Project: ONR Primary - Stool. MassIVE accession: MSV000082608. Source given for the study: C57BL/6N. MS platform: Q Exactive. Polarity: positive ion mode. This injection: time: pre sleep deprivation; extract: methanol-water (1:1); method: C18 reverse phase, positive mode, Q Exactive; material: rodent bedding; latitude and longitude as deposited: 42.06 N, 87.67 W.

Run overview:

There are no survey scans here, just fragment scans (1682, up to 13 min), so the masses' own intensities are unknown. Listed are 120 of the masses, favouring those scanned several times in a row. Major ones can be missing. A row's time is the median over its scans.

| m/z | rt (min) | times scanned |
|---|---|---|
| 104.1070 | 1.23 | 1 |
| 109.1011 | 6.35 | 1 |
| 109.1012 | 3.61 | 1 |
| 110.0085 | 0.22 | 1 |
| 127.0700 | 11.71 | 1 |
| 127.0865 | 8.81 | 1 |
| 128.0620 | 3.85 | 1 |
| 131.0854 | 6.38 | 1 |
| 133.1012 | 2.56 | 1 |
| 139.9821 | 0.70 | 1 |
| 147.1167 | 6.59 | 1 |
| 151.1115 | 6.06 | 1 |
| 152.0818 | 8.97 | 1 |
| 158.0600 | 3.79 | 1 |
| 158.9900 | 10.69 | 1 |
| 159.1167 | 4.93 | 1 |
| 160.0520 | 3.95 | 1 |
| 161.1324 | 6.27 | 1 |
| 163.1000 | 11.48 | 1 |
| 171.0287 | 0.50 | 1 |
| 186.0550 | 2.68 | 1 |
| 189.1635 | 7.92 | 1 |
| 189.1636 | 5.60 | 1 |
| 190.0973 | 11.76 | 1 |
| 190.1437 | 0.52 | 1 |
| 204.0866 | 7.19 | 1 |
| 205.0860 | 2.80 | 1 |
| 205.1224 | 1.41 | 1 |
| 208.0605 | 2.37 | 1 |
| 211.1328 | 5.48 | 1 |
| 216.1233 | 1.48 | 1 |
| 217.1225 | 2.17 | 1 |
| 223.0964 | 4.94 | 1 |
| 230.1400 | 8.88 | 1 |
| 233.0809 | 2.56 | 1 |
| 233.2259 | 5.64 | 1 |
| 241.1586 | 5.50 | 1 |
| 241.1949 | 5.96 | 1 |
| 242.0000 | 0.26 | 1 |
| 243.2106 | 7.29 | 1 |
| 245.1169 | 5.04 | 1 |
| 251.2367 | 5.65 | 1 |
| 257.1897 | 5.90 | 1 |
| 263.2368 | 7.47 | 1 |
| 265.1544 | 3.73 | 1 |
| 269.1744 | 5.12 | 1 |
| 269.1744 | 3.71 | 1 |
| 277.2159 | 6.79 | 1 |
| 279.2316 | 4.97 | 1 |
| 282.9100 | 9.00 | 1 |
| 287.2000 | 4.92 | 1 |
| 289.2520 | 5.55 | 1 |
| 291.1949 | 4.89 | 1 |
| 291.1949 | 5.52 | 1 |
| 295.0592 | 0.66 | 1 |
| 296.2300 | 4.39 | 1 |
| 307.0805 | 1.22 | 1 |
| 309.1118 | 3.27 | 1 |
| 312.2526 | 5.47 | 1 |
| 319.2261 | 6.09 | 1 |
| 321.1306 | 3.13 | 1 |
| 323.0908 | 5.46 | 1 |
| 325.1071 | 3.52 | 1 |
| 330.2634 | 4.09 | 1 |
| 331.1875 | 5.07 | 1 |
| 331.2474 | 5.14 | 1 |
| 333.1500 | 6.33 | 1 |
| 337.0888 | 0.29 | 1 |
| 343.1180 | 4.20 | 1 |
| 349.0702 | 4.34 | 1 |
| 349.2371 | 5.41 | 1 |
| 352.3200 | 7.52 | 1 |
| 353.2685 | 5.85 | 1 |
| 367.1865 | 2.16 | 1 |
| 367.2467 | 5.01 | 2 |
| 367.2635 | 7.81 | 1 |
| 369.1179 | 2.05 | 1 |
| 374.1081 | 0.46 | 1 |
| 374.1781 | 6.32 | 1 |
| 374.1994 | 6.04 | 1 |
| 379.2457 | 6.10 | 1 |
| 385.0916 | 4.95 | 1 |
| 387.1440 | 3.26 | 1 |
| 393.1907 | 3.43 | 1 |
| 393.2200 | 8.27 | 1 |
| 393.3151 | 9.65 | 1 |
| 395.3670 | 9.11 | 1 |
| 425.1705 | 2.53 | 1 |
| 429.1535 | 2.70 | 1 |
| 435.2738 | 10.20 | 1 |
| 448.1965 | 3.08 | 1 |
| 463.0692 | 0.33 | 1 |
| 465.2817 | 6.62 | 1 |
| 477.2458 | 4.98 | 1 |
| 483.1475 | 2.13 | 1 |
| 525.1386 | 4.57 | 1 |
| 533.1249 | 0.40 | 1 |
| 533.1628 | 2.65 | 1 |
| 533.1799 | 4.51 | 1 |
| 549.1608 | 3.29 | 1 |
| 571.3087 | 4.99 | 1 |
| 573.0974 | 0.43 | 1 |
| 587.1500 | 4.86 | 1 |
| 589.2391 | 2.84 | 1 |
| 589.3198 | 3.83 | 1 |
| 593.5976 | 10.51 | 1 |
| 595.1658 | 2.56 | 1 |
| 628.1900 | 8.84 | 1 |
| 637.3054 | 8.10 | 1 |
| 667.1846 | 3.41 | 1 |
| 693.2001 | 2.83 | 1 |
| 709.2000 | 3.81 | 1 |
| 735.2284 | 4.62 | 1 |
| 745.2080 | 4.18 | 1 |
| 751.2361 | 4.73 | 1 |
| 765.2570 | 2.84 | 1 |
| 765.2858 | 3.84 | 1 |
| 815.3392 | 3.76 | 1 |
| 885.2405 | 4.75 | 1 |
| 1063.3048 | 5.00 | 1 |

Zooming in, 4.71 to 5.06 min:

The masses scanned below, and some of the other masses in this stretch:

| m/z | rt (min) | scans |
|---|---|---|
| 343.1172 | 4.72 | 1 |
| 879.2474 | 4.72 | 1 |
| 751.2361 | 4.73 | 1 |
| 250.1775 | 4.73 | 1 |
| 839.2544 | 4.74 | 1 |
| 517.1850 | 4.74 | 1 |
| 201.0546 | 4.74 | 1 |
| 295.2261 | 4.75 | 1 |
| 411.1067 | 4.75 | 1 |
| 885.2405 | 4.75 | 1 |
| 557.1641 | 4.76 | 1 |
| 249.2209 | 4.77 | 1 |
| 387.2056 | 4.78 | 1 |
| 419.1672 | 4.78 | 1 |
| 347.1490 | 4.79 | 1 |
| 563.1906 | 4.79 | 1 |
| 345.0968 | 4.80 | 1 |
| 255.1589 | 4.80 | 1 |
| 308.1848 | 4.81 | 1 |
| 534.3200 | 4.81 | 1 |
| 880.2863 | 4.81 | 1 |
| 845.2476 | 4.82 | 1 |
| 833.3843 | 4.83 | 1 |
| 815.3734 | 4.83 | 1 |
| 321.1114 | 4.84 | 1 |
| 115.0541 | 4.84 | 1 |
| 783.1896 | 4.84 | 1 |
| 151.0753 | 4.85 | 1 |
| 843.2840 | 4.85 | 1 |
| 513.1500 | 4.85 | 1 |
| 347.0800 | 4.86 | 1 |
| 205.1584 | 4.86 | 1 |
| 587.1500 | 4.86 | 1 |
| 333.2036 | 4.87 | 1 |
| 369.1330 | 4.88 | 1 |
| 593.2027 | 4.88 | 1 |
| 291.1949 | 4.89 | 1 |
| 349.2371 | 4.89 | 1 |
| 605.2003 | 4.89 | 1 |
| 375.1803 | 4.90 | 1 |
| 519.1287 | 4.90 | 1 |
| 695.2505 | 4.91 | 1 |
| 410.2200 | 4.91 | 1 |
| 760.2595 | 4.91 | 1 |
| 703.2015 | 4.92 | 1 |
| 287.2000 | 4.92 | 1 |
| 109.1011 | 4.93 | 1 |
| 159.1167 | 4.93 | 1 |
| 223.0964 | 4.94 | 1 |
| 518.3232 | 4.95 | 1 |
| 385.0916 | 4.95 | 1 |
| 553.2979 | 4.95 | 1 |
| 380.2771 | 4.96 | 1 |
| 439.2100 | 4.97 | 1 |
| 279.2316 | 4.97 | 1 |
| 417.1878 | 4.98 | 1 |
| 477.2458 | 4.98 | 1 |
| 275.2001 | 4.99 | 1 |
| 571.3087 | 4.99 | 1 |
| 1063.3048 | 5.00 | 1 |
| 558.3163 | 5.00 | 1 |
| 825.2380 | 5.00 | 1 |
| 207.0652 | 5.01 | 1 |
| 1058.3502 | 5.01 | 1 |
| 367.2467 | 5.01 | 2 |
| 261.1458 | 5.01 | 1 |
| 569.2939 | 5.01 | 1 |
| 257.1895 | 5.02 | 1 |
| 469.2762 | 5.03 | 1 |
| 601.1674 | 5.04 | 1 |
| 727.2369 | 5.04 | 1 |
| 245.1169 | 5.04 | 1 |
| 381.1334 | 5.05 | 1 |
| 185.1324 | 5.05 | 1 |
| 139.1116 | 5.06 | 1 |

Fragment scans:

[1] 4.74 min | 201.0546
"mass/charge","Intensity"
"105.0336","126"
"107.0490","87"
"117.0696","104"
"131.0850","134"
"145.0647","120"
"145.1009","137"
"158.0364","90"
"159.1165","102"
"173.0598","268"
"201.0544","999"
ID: Tentative composition C12H9O3+.

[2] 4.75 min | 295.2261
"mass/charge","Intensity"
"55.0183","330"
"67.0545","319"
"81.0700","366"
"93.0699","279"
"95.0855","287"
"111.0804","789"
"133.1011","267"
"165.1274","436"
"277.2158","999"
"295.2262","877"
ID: Composition C18H31O3+; not identified further. (p = 1.00).
Annotated peaks: 55.0183 C3H3O+; 67.0545 C5H7+; 81.0700 C6H9+; 93.0699 C7H9+; 95.0855 C7H11+; 111.0804 C7H11O+; 133.1011 C10H13+; 165.1274 C11H17O+; 277.2158 C18H29O2+ loss of H2O; 295.2262 C18H31O3+ (precursor)

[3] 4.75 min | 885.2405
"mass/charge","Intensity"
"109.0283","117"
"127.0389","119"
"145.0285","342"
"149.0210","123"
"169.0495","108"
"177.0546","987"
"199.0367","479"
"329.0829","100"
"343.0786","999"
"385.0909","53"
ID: [M+Na]+ of C40H46O21; a weak lead is COc1cc(C=CC(=O)OCC2OC(COC(C)=O)(OC3OC(COC(C)=O)C(O)C(OC(C)=O)C3OC(C)=O)C(OC(=O)C=Cc3ccc(O)c(OC)c3)C2O)ccc1O or something close to it. (p = 0.53).
Annotated peaks: 109.0283 C6H5O2+; 127.0389 C6H7O3+; 145.0285 C9H5O2+; 149.0210 C6H6NaO3+; 169.0495 C8H9O4+; 177.0546 C10H9O3+; 199.0367 C10H8NaO3+; 329.0829 C12H18NaO9+; 343.0786 C16H16NaO7+; 385.0909 C20H17O8+

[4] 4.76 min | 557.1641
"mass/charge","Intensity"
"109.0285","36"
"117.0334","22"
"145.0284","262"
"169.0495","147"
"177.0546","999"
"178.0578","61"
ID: Composition C28H29O12+; not identified further. (p = 0.91).
Annotated peaks: 145.0284 C9H5O2+; 169.0495 C8H9O4+; 177.0546 C10H9O3+

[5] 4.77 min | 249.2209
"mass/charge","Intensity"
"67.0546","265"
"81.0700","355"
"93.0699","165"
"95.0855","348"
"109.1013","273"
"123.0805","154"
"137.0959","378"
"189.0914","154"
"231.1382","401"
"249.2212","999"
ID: Composition C17H29O+; not identified further. (p = 0.99).
Annotated peaks: 67.0546 C5H7+; 81.0700 C6H9+; 93.0699 C7H9+; 95.0855 C7H11+; 109.1013 C8H13+; 123.0805 C8H11O+; 137.0959 C9H13O+; 249.2212 C17H29O+ (precursor)

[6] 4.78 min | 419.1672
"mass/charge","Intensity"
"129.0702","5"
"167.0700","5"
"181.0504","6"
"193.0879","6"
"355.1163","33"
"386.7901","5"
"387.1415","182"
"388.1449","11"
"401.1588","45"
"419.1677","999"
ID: C20H28NaO8+; most likely C20H28O8 as [M+Na]+. No structure assigned. (p = 0.95).
Structure candidates for C20H28O8 [M+Na]+, most likely first: Ochuscin G, COc1c(C)c(O)c(C(C)=O)c2c1C1(C)CC(O)(C(C)O)C(O)CC1(OC)O2: 0.26; other: 0.74
Annotated peaks: 387.1415 C19H24NaO7+ loss of CH4O; 419.1677 C20H28NaO8+ (precursor)

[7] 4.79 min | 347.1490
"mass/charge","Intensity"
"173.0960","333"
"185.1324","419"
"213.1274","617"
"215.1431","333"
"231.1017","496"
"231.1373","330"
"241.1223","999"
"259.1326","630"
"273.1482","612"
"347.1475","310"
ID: C19H23O6+; most likely C19H22O6 as [M+H]+. No structure assigned. (p = 0.75).
Annotated peaks: 173.0960 C12H13O+; 185.1324 C14H17+; 213.1274 C15H17O+; 215.1431 C15H19O+; 231.1017 C14H15O3+; 231.1373 C15H19O2+; 241.1223 C16H17O2+; 259.1326 C16H19O3+ loss of C3H4O3; 273.1482 C17H21O3+ loss of C2H2O3; 347.1475 C19H23O6+ (precursor)

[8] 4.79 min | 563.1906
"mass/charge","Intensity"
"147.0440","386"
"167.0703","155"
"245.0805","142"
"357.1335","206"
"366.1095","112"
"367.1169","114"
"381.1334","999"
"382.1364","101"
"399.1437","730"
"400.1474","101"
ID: Composition C31H31O10+; not identified further. (p = 0.99).
Annotated peaks: 147.0440 C9H7O2+; 167.0703 C9H11O3+; 245.0805 C14H13O4+; 357.1335 C20H21O6+; 366.1095 C21H18O6+•; 367.1169 C21H19O6+; 381.1334 C22H21O6+; 399.1437 C22H23O7+

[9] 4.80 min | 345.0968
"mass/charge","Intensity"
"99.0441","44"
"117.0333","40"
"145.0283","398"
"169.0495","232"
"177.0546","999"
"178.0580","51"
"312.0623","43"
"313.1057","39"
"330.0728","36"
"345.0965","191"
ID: Tentative composition C18H17O7+. (p = 0.57).
Structure candidates for C18H16O7 [M+H]+, most likely first: COc1cc(C=CC(=O)Oc2ccc(C(=O)O)cc2OC)ccc1O: 0.24; COC(=O)c1ccc(OC(=O)C=Cc2ccc(O)c(OC)c2)c(O)c1: 0.12; other: 0.64
Annotated peaks: 99.0441 C5H7O2+; 117.0333 C8H5O+; 145.0283 C9H5O2+; 169.0495 C8H9O4+; 177.0546 C10H9O3+; 345.0965 C18H17O7+ (precursor)

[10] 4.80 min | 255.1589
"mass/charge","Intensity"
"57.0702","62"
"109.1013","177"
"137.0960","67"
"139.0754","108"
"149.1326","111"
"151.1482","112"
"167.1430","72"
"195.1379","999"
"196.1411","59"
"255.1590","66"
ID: Composition C14H23O4+; not identified further. (p = 0.99).
Annotated peaks: 57.0702 C4H9+; 109.1013 C8H13+; 137.0960 C9H13O+; 139.0754 C8H11O2+; 149.1326 C11H17+; 151.1482 C11H19+; 167.1430 C11H19O+ loss of C3H4O3; 195.1379 C12H19O2+ loss of C2H4O2; 255.1590 C14H23O4+ (precursor)

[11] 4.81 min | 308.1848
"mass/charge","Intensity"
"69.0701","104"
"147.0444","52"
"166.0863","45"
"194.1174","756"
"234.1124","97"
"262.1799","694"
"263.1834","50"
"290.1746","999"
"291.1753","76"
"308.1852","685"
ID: C17H26NO4+; most likely C17H25NO4 as [M+H]+. No structure assigned. (p = 0.85).
Annotated peaks: 69.0701 C5H9+; 147.0444 C9H7O2+; 166.0863 C9H12NO2+; 194.1174 C11H16NO2+; 234.1124 C13H16NO3+ loss of C4H10O; 262.1799 C16H24NO2+ loss of CH2O2; 290.1746 C17H24NO3+ loss of H2O; 308.1852 C17H26NO4+ (precursor)

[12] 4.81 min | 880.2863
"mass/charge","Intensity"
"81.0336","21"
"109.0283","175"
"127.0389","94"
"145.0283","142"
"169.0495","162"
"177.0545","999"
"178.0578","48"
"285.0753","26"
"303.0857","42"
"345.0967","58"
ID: Comes out with scan 3, and together they fit one molecule, C40H46O21, as [M+Na]+ there and [M+NH4]+ here. [M+NH4]+ of C40H46O21; a weak lead is COc1cc(C=CC(=O)OCC2OC(COC(C)=O)(OC3OC(COC(C)=O)C(O)C(OC(C)=O)C3OC(C)=O)C(OC(=O)C=Cc3ccc(O)c(OC)c3)C2O)ccc1O or something close to it. (p = 0.53). Likely class: Carboxylic acids and derivatives.
Annotated peaks: 109.0283 C6H5O2+; 127.0389 C6H7O3+; 145.0283 C9H5O2+; 169.0495 C8H9O4+; 177.0545 C10H9O3+; 303.0857 C16H15O6+; 345.0967 C18H17O7+

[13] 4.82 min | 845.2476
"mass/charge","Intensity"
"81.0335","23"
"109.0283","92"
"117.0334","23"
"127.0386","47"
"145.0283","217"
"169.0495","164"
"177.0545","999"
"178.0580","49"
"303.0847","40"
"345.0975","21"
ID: Comes out with scan 3, and the two masses fit one molecule, C40H46O21, as [M+Na]+ there and [M+H-H2O]+ here. The ion is then C40H45O20+.
Annotated peaks: 109.0283 C6H5O2+; 127.0386 C6H7O3+; 145.0283 C9H5O2+; 169.0495 C8H9O4+; 177.0545 C10H9O3+

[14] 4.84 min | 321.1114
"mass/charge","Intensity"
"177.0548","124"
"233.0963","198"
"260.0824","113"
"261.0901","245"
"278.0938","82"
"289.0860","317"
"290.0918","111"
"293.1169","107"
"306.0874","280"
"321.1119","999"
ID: C20H17O4+; most likely C20H16O4 as [M+H]+. No structure assigned. (p = 0.85).
Annotated peaks: 177.0548 C10H9O3+; 233.0963 C17H13O+ loss of C3H4O3; 260.0824 C18H12O2+•; 261.0901 C18H13O2+ loss of C2H4O2; 278.0938 C18H14O3+•; 289.0860 C19H13O3+ loss of CH4O; 293.1169 C19H17O3+ loss of CO; 306.0874 C19H14O4+•; 321.1119 C20H17O4+ (precursor)

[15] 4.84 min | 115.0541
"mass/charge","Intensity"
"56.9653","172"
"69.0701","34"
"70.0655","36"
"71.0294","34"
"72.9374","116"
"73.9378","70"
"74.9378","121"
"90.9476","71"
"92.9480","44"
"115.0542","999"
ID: Unassigned.

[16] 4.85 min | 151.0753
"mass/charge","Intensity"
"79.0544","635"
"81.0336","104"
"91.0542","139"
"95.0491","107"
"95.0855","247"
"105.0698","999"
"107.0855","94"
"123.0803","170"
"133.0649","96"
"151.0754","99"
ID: Composition C9H11O2+; not identified further. This scan alone may not settle the call. (p = 0.98).
Annotated peaks: 79.0544 C6H7+ loss of C3H4O2; 81.0336 C5H5O+ loss of C4H6O; 91.0542 C7H7+ loss of C2H4O2; 95.0491 C6H7O+ loss of C3H4O; 95.0855 C7H11+ loss of C2O2; 105.0698 C8H9+ loss of CH2O2; 107.0855 C8H11+ loss of CO2; 123.0803 C8H11O+ loss of CO; 133.0649 C9H9O+ loss of H2O; 151.0754 C9H11O2+ (precursor)

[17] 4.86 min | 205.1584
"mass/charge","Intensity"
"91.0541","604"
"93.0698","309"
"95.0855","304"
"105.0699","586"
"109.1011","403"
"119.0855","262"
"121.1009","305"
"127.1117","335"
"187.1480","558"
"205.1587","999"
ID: Composition C14H21O+; not identified further. (p = 1.00).
Annotated peaks: 91.0541 C7H7+; 93.0698 C7H9+; 95.0855 C7H11+; 105.0699 C8H9+; 109.1011 C8H13+ loss of C6H8O; 119.0855 C9H11+ loss of C5H10O; 121.1009 C9H13+ loss of C5H8O; 127.1117 C8H15O+ loss of C6H6; 187.1480 C14H19+ loss of H2O; 205.1587 C14H21O+ (precursor)

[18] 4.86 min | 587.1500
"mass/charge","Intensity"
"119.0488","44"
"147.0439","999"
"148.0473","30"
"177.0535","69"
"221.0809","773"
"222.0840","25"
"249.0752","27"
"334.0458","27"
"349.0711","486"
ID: Formula candidates: C27H27N2O13+ 0.24.

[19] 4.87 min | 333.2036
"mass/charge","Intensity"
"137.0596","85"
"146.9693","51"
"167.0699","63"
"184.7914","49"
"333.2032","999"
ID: Tentative composition C18H30NaO4+. This scan alone may not settle the call. (p = 0.77).
Annotated peaks: 137.0596 C8H9O2+; 167.0699 C9H11O3+; 333.2032 C18H30NaO4+ (precursor)

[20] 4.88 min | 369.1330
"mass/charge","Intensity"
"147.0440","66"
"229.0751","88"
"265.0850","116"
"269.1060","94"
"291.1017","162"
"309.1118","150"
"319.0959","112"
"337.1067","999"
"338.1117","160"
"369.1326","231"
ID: Composition C21H21O6+; not identified further. (p = 0.99).
Annotated peaks: 147.0440 C9H7O2+; 265.0850 C17H13O3+; 291.1017 C19H15O3+ loss of C2H6O3; 309.1118 C19H17O4+ loss of C2H4O2; 319.0959 C20H15O4+; 337.1067 C20H17O5+ loss of CH4O; 369.1326 C21H21O6+ (precursor)

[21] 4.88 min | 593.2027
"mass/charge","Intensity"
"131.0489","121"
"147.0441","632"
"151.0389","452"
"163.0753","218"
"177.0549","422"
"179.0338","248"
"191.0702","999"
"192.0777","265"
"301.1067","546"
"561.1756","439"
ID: Formula candidates: C32H33O11+ 0.32. Precursor loses CH4O to 561.1756.

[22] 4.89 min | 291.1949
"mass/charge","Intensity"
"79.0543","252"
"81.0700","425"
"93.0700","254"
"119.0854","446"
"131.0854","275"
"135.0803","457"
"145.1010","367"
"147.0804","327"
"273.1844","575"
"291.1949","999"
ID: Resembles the [M+H]+ spectrum of FA 18:4;O (m/z 293.2111); the precursor differs by -H2. That gives C18H26O3 ([M+H]+). Likely change: two fewer hydrogens (one more ring or double bond). Treat the relationship as a lead only.
Annotated peaks: 79.0543 C6H7+; 81.0700 C6H9+; 93.0700 C7H9+; 119.0854 C9H11+; 131.0854 C10H11+; 135.0803 C9H11O+; 145.1010 C11H13+; 147.0804 C10H11O+; 273.1844 C18H25O2+ loss of H2O; 291.1949 C18H27O3+ (precursor)

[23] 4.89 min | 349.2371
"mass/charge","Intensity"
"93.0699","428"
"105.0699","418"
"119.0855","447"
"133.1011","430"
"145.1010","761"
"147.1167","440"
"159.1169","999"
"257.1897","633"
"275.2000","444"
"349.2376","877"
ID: Composition C21H33O4+; not identified further. (p = 1.00).
Annotated peaks: 93.0699 C7H9+; 105.0699 C8H9+; 119.0855 C9H11+; 133.1011 C10H13+; 145.1010 C11H13+; 147.1167 C11H15+; 159.1169 C12H15+; 257.1897 C18H25O+ loss of C3H8O3; 275.2000 C18H27O2+ loss of C3H6O2; 349.2376 C21H33O4+ (precursor)

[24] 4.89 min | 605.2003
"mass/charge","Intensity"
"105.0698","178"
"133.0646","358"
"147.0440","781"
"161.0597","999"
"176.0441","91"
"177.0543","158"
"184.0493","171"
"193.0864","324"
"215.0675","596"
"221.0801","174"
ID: Tentative composition C33H33O11+. (p = 0.70).
Annotated peaks: 105.0698 C8H9+; 133.0646 C9H9O+; 147.0440 C9H7O2+; 161.0597 C10H9O2+; 177.0543 C10H9O3+; 193.0864 C11H13O3+; 221.0801 C12H13O4+

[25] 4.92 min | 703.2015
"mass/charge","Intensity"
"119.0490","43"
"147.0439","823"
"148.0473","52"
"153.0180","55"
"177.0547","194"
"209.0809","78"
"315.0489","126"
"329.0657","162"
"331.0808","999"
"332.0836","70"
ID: Tentative composition C37H35O14+. (p = 0.51).
Annotated peaks: 119.0490 C8H7O+; 147.0439 C9H7O2+; 153.0180 C7H5O4+; 177.0547 C10H9O3+; 209.0809 C11H13O4+; 315.0489 C16H11O7+; 329.0657 C17H13O7+; 331.0808 C17H15O7+

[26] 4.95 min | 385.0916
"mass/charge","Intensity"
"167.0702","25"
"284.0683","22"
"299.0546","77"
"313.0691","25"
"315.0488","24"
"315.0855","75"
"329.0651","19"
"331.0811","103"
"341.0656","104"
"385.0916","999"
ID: Tentative composition C20H17O8+. (p = 0.77).
Structure candidates for C20H16O8 [M+H]+, most likely first: COc1cc(O)c2c(=O)c3c(OC)cc4c(c3oc2c1OC)C1C=COC1O4: 0.11; other: 0.89
Annotated peaks: 167.0702 C9H11O3+; 284.0683 C16H12O5+•; 299.0546 C16H11O6+ loss of C4H6O2; 315.0488 C16H11O7+ loss of C4H6O; 315.0855 C17H15O6+ loss of C3H2O2; 329.0651 C17H13O7+ loss of C3H4O; 331.0811 C17H15O7+ loss of C3H2O; 341.0656 C18H13O7+ loss of C2H4O; 385.0916 C20H17O8+ (precursor)

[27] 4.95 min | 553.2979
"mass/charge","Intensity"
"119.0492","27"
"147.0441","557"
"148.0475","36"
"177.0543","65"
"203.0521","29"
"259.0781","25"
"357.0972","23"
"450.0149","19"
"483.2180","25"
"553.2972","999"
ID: Tentative composition C27H46NaO10+. (p = 0.76).
Annotated peaks: 119.0492 C8H7O+; 147.0441 C9H7O2+; 177.0543 C10H9O3+; 203.0521 C6H12NaO6+; 259.0781 C9H16NaO7+; 483.2180 C22H36NaO10+ loss of C5H10; 553.2972 C27H46NaO10+ (precursor)

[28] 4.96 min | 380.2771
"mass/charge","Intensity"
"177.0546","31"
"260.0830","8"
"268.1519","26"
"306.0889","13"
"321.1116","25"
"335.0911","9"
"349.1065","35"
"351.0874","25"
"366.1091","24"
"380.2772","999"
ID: Composition C20H39NNaO4+; not identified further. This ion alone may not settle the call.

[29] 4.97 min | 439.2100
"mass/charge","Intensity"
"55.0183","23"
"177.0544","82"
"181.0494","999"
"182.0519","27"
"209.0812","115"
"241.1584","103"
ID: Formula candidates: C26H31O6+ 0.28.

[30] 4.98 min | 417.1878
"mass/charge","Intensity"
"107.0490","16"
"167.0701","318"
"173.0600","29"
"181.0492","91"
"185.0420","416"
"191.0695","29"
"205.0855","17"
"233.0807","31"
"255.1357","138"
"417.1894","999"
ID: C21H30NaO7+; most likely C21H30O7 as [M+Na]+. No structure assigned. (p = 0.74).
Annotated peaks: 167.0701 C9H11O3+; 173.0600 C11H9O2+; 181.0492 C9H9O4+; 185.0420 C6H10NaO5+; 191.0695 C11H11O3+; 205.0855 C12H13O3+; 233.0807 C13H13O4+; 255.1357 C15H20NaO2+; 417.1894 C21H30NaO7+ (precursor)

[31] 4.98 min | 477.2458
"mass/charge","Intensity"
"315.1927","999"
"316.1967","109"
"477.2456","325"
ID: C24H38NaO8+; most likely C24H38O8 as [M+Na]+. No structure assigned. (p = 0.99).
Annotated peaks: 315.1927 C18H28NaO3+; 477.2456 C24H38NaO8+ (precursor)

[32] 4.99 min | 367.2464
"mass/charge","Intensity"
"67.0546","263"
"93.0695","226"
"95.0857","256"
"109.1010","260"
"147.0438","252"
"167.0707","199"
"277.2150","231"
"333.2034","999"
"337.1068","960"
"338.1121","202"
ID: Composition C21H35O5+; not identified further. This scan alone may not settle the call.

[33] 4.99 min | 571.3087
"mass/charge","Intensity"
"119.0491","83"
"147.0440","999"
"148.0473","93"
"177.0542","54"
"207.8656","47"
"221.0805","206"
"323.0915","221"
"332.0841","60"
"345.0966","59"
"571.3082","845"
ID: Tentative composition C27H48NaO11+. This ion alone may not settle the call. (p = 0.62).
Annotated peaks: 119.0491 C8H7O+; 147.0440 C9H7O2+; 177.0542 C10H9O3+; 221.0805 C12H13O4+; 571.3082 C27H48NaO11+ (precursor)

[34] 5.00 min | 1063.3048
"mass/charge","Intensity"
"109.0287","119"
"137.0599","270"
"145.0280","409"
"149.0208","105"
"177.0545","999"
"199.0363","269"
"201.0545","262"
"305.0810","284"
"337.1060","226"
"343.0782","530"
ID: Low-mass fragments fit 137.0599 C8H9O2+, 109.0287 C6H5O2+.

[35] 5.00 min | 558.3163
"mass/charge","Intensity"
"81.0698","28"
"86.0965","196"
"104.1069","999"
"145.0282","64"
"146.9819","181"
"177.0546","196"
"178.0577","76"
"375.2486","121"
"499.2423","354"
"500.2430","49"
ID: C26H50NNaO8P+; most likely C26H50NO8P as [M+Na]+. No structure assigned. (p = 0.76). Likely class: Glycerophospholipids.
Annotated peaks: 86.0965 C5H12N+; 104.1069 C5H14NO+; 145.0282 C9H5O2+; 146.9819 C2H5NaO4P+; 177.0546 C10H9O3+; 499.2423 C23H41NaO8P+ loss of C3H9N

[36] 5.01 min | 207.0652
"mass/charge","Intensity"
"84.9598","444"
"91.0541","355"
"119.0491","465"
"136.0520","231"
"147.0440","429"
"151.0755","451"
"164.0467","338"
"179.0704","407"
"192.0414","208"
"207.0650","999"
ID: Tentative composition C11H11O4+. (p = 0.81).
Annotated peaks: 91.0541 C7H7+; 119.0491 C8H7O+ loss of C3H4O3; 136.0520 C8H8O2+•; 147.0440 C9H7O2+ loss of C2H4O2; 151.0755 C9H11O2+ loss of C2O2; 164.0467 C9H8O3+•; 179.0704 C10H11O3+ loss of CO; 192.0414 C10H8O4+•; 207.0650 C11H11O4+ (precursor)

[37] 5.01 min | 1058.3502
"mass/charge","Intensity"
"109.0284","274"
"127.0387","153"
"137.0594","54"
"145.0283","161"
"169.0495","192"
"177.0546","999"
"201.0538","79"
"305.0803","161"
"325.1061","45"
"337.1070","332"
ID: Low-mass fragments fit 169.0495 C8H9O4+, 127.0387 C6H7O3+, 109.0284 C6H5O2+.

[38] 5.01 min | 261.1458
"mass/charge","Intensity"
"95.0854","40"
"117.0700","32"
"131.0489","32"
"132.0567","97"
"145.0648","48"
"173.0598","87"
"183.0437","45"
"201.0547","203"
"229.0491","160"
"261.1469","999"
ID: Tentative composition C14H22NaO3+. This ion alone may not settle the call.

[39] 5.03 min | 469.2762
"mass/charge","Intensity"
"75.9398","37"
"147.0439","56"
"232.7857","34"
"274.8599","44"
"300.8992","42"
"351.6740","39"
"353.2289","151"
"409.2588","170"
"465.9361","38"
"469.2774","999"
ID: Formula candidates: C23H42NaO8+ 0.14.

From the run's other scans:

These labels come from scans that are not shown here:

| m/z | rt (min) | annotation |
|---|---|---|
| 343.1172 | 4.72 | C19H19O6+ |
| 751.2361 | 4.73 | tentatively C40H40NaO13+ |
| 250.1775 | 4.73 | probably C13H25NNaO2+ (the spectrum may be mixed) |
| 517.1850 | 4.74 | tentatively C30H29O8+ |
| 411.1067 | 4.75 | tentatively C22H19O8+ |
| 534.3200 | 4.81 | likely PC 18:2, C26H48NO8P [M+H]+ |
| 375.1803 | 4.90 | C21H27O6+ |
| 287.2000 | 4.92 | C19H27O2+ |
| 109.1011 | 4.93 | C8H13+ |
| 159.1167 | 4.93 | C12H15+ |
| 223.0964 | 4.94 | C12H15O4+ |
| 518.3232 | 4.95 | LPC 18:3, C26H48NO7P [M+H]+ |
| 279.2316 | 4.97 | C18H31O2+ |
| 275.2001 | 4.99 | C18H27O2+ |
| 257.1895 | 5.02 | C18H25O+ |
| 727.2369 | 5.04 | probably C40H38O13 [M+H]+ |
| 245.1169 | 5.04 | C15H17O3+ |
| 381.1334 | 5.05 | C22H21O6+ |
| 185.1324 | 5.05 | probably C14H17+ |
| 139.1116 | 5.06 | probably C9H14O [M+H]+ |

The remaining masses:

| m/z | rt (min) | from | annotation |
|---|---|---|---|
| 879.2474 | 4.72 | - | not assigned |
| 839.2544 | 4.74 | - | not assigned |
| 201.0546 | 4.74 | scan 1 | tentatively C12H9O3+ |
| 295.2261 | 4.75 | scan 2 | C18H31O3+ |
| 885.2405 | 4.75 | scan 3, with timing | probably [M+Na]+ of the molecule that gives 880.2863 (C40H46O21) |
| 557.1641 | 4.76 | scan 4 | C28H29O12+ |
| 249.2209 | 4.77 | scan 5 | C17H29O+ |
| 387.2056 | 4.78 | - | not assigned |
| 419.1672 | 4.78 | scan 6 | probably C20H28O8 [M+Na]+ |
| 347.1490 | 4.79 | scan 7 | probably C19H22O6 [M+H]+ |
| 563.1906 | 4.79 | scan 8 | C31H31O10+ |
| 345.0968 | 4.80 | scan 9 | tentatively C18H17O7+ |
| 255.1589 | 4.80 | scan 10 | C14H23O4+ |
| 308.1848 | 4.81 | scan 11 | probably C17H25NO4 [M+H]+ |
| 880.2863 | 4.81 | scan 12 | tentatively COc1cc(C=CC(=O)OCC2OC(COC(C)=O)(OC3OC(COC(C)=O)C(O)C(OC(C)=O)C3OC(C)=O)C(OC(=O)C=Cc3ccc(O)c(OC)c3)C2O)ccc1O or an isomer, C40H46O21 [M+NH4]+ |
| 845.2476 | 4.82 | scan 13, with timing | probably [M+H-H2O]+ of the molecule that gives 880.2863 (C40H46O21) |
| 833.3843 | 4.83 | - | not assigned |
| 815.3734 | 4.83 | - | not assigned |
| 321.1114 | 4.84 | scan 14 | probably C20H16O4 [M+H]+ |
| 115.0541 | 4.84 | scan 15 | not assigned |
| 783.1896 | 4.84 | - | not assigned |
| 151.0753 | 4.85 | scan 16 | probably C9H11O2+ |
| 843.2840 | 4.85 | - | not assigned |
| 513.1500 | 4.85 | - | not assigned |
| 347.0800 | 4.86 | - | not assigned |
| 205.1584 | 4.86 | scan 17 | C14H21O+ |
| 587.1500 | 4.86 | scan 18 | not assigned |
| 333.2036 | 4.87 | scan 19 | tentatively C18H30NaO4+ |
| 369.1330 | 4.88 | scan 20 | C21H21O6+ |
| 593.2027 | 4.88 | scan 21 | not assigned |
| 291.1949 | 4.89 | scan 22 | probably C18H26O3 [M+H]+ |
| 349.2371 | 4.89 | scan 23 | C21H33O4+ |
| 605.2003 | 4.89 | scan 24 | tentatively C33H33O11+ |
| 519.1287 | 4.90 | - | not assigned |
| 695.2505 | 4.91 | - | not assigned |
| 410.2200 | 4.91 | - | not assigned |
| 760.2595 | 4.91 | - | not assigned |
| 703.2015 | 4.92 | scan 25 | tentatively C37H35O14+ |
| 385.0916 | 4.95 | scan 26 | tentatively C20H17O8+ |
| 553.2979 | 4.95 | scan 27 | tentatively C27H46NaO10+ |
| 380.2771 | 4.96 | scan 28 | probably C20H39NNaO4+ |
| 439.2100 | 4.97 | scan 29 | not assigned |
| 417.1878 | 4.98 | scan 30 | probably C21H30O7 [M+Na]+ |
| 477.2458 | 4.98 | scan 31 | probably C24H38O8 [M+Na]+ |
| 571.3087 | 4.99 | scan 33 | tentatively C27H48NaO11+ |
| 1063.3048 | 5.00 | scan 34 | not assigned |
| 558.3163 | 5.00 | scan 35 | probably C26H50NO8P [M+Na]+ |
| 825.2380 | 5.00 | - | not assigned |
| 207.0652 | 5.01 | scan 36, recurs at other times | tentatively C11H11O4+ (perhaps background, or a peak's tail) |
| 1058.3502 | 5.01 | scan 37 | not assigned |
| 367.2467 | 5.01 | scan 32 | probably C21H35O5+ |
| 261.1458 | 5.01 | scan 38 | tentatively C14H22NaO3+ |
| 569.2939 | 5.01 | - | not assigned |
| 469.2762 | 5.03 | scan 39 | not assigned |
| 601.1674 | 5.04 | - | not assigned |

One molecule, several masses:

- At 4.81 min, 3 masses probably come from one molecule, tentatively COc1cc(C=CC(=O)OCC2OC(COC(C)=O)(OC3OC(COC(C)=O)C(O)C(OC(C)=O)C3OC(C)=O)C(OC(=O)C=Cc3ccc(O)c(OC)c3)C2O)ccc1O or an isomer (C40H46O21): 880.2863 [M+NH4]+, 885.2405 [M+Na]+ and 845.2476 [M+H-H2O]+.